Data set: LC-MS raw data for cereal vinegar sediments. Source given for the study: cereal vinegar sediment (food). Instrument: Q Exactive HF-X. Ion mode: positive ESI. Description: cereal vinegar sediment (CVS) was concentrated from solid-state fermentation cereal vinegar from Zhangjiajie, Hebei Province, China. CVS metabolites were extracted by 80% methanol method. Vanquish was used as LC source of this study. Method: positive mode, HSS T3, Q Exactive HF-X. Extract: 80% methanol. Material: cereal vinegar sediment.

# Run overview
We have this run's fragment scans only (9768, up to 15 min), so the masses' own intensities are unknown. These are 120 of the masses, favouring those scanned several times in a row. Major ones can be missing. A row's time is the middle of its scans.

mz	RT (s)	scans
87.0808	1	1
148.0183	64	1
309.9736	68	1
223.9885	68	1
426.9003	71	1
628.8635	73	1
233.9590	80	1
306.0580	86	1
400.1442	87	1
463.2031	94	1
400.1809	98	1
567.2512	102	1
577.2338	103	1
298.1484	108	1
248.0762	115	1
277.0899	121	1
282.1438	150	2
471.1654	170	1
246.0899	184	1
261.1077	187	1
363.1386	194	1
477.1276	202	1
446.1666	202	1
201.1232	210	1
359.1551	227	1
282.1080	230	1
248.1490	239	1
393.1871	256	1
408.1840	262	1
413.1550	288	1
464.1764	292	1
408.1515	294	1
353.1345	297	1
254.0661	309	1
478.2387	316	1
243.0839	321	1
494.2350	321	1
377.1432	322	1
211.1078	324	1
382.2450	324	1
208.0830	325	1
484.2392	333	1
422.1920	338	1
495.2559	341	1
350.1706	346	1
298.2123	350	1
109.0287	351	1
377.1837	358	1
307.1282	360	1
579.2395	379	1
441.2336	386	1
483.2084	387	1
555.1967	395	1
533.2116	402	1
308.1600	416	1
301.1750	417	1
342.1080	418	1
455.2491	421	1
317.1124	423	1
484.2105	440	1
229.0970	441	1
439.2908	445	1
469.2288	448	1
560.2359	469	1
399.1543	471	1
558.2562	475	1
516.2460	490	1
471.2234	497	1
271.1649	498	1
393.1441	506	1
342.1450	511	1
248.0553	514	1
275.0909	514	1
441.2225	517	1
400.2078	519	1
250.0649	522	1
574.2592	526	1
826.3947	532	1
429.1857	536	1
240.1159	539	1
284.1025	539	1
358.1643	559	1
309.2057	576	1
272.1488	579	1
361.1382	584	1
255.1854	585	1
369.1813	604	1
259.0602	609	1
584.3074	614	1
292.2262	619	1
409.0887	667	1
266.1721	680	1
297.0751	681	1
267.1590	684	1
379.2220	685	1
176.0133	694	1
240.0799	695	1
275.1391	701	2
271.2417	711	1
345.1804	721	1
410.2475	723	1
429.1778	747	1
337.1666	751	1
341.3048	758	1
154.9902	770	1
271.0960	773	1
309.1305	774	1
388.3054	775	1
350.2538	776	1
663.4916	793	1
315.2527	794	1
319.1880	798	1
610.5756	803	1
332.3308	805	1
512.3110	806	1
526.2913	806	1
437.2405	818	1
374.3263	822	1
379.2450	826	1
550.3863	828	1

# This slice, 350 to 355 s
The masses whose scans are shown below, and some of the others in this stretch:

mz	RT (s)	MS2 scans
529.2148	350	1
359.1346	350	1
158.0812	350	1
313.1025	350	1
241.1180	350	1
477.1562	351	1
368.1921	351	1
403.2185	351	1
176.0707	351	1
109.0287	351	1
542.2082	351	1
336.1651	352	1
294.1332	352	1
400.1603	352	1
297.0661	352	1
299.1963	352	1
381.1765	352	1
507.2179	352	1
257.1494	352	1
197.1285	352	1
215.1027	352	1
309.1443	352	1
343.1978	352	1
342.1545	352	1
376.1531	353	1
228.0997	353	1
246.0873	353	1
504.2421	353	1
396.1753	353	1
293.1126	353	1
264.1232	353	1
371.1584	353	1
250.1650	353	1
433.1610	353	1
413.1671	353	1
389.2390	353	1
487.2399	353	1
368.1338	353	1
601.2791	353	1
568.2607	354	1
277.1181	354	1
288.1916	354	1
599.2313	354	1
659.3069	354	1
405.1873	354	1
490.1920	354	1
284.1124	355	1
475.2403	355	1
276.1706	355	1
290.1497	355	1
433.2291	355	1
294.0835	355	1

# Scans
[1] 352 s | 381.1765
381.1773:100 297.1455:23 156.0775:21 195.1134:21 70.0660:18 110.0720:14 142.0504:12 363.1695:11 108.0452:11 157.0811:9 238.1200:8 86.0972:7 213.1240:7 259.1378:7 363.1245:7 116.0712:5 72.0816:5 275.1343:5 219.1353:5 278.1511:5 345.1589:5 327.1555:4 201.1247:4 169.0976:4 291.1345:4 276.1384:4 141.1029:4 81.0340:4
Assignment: Peaks explained: 297.1455 C14H21N2O5+, 156.0775 C6H10N3O2+. C17H25N4O6+; most likely C17H24N4O6 as [M+H]+. No structure assigned.

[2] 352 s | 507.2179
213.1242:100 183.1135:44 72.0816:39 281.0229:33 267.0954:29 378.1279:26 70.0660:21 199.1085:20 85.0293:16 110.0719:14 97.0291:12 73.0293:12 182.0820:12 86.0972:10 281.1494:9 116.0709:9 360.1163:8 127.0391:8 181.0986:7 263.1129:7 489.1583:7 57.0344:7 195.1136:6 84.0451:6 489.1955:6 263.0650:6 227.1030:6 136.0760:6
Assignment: C21H35N2O12+; most likely C21H34N2O12 as [M+H]+. No structure assigned.

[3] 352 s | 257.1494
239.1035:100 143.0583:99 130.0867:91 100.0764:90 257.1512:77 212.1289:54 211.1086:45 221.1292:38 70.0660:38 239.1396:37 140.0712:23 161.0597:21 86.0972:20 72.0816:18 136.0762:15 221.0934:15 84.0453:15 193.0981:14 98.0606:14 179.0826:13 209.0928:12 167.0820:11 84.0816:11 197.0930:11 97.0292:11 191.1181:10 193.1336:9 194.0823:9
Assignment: Precursor loses H2O to 239.1396, 2 H2O to 221.1292, CH3NO to 212.1289, C2H6O to 211.1086. Best ion formula, uncertain: C12H21N2O4+.

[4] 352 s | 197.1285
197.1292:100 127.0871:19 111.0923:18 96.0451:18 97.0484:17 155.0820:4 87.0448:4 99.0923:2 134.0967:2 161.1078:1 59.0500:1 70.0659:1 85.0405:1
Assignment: Composition C10H17N2O2+; not identified further.

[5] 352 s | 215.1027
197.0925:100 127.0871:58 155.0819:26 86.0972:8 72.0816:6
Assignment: C9H15N2O4+; most likely C9H14N2O4 as [M+H]+. No structure assigned. Likely class: Carboxylic acids and derivatives.
Candidates for C9H14N2O4 [M+H]+, with the chance of each: Cairomycin A, CC(C)C1NC(=O)C(CC(=O)O)NC1=O (10%) | something else (90%)

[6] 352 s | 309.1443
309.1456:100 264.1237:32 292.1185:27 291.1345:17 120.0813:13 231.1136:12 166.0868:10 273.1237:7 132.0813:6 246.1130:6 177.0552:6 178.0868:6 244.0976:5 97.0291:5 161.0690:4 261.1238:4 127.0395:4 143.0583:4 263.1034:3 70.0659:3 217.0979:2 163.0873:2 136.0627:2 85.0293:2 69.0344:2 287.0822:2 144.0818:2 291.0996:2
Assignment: Fragment formulas: 292.1185 C15H18NO5+, 291.1345 C15H19N2O4+, 264.1237 C14H18NO4+, 231.1136 C13H15N2O2+, 166.0868 C9H12NO2+, 120.0813 C8H10N+. Composition C15H21N2O5+; not identified further.

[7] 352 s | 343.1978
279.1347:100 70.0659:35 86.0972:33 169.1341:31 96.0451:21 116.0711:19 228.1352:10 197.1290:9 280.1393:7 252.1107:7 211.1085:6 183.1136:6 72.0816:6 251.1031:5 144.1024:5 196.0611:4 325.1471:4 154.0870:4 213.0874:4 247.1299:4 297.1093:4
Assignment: Best ion formula, uncertain: C15H27N4O5+.

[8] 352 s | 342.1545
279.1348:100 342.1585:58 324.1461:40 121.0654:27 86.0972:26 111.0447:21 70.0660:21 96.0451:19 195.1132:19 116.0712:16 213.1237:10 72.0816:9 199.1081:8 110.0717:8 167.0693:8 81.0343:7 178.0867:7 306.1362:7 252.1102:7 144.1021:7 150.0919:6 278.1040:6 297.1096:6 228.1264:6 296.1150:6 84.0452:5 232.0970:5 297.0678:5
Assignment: Precursor loses H2O to 324.1461. By mass alone: 121.0654 C8H9O+, 116.0712 C5H10NO2+, 111.0447 C6H7O2+, 96.0451 C5H6NO+, 86.0972 C5H12N+. Possible markers: 86.0972 (leucine or isoleucine immonium).

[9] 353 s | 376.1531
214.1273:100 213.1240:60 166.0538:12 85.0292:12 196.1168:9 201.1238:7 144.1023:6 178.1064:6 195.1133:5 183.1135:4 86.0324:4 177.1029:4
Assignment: By mass alone: 144.1023 C7H14NO2+, 85.0292 C4H5O2+. Tentative formulas, best first: C15H26N3O6S+, score 0.52. The first would be C15H25N3O6S as [M+H]+.

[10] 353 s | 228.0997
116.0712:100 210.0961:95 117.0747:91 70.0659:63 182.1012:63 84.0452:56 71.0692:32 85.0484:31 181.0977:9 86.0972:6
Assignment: By mass alone: 116.0712 C5H10NO2+, 86.0972 C5H12N+, 84.0452 C4H6NO+, 70.0659 C4H8N+. Possible markers: 84.0452 (glutamate or glutamine fragment), 70.0659 (proline immonium).

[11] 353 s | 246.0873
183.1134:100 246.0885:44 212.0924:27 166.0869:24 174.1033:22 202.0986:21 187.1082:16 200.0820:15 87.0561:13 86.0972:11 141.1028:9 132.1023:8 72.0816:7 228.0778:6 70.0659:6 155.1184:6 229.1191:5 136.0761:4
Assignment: Precursor loses CO2 to 202.0986, CH2O2 to 200.0820. By mass alone: 174.1033 C10H12N3+, 87.0561 C3H7N2O+, 72.0816 C4H10N+, 70.0659 C4H8N+.

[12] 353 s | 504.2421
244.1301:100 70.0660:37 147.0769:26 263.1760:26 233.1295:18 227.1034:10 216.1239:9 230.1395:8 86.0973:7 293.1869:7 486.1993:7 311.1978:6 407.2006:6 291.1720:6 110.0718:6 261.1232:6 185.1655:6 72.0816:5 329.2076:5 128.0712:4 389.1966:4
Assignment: By mass alone: 147.0769 C5H11N2O3+, 110.0718 C5H8N3+, 86.0973 C5H12N+, 72.0816 C4H10N+.

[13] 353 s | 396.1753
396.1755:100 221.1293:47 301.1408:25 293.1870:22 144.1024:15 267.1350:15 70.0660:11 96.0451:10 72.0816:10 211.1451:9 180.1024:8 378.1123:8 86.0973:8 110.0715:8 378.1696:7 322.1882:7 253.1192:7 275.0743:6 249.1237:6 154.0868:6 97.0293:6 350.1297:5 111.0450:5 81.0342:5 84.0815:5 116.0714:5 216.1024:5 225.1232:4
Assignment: Precursor loses C5H7NO3 to 267.1350. By mass alone: 144.1024 C7H14NO2+, 110.0715 C5H8N3+, 96.0451 C5H6NO+, 86.0973 C5H12N+, 72.0816 C4H10N+. Possible markers: 110.0715 (histidine immonium), 86.0973 (leucine or isoleucine immonium).

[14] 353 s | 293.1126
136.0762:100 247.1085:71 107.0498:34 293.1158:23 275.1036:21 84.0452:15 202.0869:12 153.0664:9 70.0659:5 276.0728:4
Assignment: C14H17N2O5+; most likely C14H16N2O5 as [M+H]+. No structure assigned.
Candidates, with the chance of each: O=C(O)CCC1NC(=O)C(Cc2ccc(O)cc2)NC1=O as [M+H]+ (in silico) (16%) | alpha-Glutamyl-Tyrosine, NC(CCC(=O)O)C(=O)NC(Cc1ccc(O)cc1)C(=O)O as [M+H-H2O]+ (5%) | something else (79%)

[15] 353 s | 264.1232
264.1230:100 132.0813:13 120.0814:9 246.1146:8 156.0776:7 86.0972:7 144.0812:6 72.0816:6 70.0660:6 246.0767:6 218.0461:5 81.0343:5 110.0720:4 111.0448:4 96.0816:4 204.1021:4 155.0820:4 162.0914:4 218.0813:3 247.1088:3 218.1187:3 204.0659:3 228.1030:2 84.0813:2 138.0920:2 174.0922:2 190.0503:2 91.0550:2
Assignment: Composition C14H18NO4+; not identified further.

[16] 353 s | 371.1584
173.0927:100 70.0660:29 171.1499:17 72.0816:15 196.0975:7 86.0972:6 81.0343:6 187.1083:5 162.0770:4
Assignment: By mass alone: 173.0927 C7H13N2O3+, 171.1499 C9H19N2O+, 86.0972 C5H12N+, 81.0343 C5H5O+.

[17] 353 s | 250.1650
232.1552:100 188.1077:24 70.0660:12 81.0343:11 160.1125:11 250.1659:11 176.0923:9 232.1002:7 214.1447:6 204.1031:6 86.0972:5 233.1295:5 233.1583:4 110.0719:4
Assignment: Assigned product ions: 232.1552 C11H22NO4+, 70.0660 C4H8N+. C11H24NO5+; most likely C11H23NO5 as [M+H]+. No structure assigned.

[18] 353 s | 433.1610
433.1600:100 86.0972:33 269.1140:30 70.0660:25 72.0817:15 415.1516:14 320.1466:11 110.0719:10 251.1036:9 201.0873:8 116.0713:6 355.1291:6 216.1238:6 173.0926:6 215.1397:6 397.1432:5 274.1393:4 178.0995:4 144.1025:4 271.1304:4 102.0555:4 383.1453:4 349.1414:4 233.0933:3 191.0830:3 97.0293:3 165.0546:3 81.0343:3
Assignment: Precursor loses H2O to 415.1516. By mass alone: 173.0926 C7H13N2O3+, 144.1025 C7H14NO2+, 116.0713 C5H10NO2+, 110.0719 C5H8N3+, 86.0972 C5H12N+. Possible markers: 110.0719 (histidine immonium), 86.0972 (leucine or isoleucine immonium).

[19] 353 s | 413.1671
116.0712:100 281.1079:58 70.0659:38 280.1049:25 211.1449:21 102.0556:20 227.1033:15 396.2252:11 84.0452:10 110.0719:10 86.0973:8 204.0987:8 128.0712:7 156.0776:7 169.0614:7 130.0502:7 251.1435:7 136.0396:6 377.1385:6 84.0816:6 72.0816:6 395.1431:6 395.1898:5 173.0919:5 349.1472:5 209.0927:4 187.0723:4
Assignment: Best ion formula, uncertain: C17H25N4O8+. This scan alone may not settle the call.

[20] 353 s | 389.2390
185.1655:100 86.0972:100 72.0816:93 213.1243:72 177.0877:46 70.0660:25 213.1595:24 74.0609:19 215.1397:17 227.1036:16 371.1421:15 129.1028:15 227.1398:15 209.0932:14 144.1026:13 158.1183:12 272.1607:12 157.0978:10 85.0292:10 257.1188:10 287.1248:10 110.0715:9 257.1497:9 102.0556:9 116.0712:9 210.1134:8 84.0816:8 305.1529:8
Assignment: C17H33N4O6+; most likely C17H32N4O6 as [M+H]+. No structure assigned.

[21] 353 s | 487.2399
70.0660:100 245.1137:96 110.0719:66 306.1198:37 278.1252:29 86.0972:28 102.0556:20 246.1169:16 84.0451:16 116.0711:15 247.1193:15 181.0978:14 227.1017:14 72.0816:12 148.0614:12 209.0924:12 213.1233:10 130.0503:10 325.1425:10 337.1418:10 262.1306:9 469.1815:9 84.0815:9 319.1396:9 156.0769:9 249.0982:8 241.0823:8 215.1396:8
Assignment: Fragment formulas: 306.1198 C12H20NO8+, 278.1252 C11H20NO7+, 245.1137 C10H17N2O5+, 110.0719 C5H8N3+, 86.0972 C5H12N+, 70.0660 C4H8N+. Best ion formula, uncertain: C21H35N4O9+.

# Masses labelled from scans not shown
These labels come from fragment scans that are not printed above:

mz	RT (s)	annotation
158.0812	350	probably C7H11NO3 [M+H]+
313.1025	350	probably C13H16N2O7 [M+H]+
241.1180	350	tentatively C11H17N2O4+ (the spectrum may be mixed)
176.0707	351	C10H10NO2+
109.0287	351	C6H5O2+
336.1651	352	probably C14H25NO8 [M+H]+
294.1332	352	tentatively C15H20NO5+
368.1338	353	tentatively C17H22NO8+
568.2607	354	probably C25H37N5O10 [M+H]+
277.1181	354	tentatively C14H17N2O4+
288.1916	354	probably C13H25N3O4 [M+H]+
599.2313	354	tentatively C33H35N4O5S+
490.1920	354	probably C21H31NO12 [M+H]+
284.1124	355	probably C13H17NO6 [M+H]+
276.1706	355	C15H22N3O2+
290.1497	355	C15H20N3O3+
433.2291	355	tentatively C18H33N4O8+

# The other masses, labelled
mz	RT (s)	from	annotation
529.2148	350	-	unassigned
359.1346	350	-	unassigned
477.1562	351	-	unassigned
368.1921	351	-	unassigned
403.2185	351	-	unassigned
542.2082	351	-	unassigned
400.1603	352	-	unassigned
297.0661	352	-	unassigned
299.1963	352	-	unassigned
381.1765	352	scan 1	probably C17H24N4O6 [M+H]+
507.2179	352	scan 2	probably C21H34N2O12 [M+H]+
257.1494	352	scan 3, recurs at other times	tentatively C12H21N2O4+ (perhaps background, or a peak's tail)
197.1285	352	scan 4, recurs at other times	C10H17N2O2+ (perhaps background, or a peak's tail)
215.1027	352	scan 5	probably C9H14N2O4 [M+H]+
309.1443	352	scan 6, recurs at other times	C15H21N2O5+ (perhaps background, or a peak's tail)
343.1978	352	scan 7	tentatively C15H27N4O5+
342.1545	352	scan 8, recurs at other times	unassigned (perhaps background, or a peak's tail)
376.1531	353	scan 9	unassigned
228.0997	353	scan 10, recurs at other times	unassigned (perhaps background, or a peak's tail)
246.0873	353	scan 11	unassigned
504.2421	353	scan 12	unassigned
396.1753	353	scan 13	unassigned
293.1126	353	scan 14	probably C14H16N2O5 [M+H]+
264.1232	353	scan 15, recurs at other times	C14H18NO4+ (perhaps background, or a peak's tail)
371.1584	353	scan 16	unassigned
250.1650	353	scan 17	probably C11H23NO5 [M+H]+
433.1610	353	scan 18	unassigned
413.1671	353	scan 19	tentatively C17H25N4O8+
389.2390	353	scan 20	probably C17H32N4O6 [M+H]+
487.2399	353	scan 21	tentatively C21H35N4O9+
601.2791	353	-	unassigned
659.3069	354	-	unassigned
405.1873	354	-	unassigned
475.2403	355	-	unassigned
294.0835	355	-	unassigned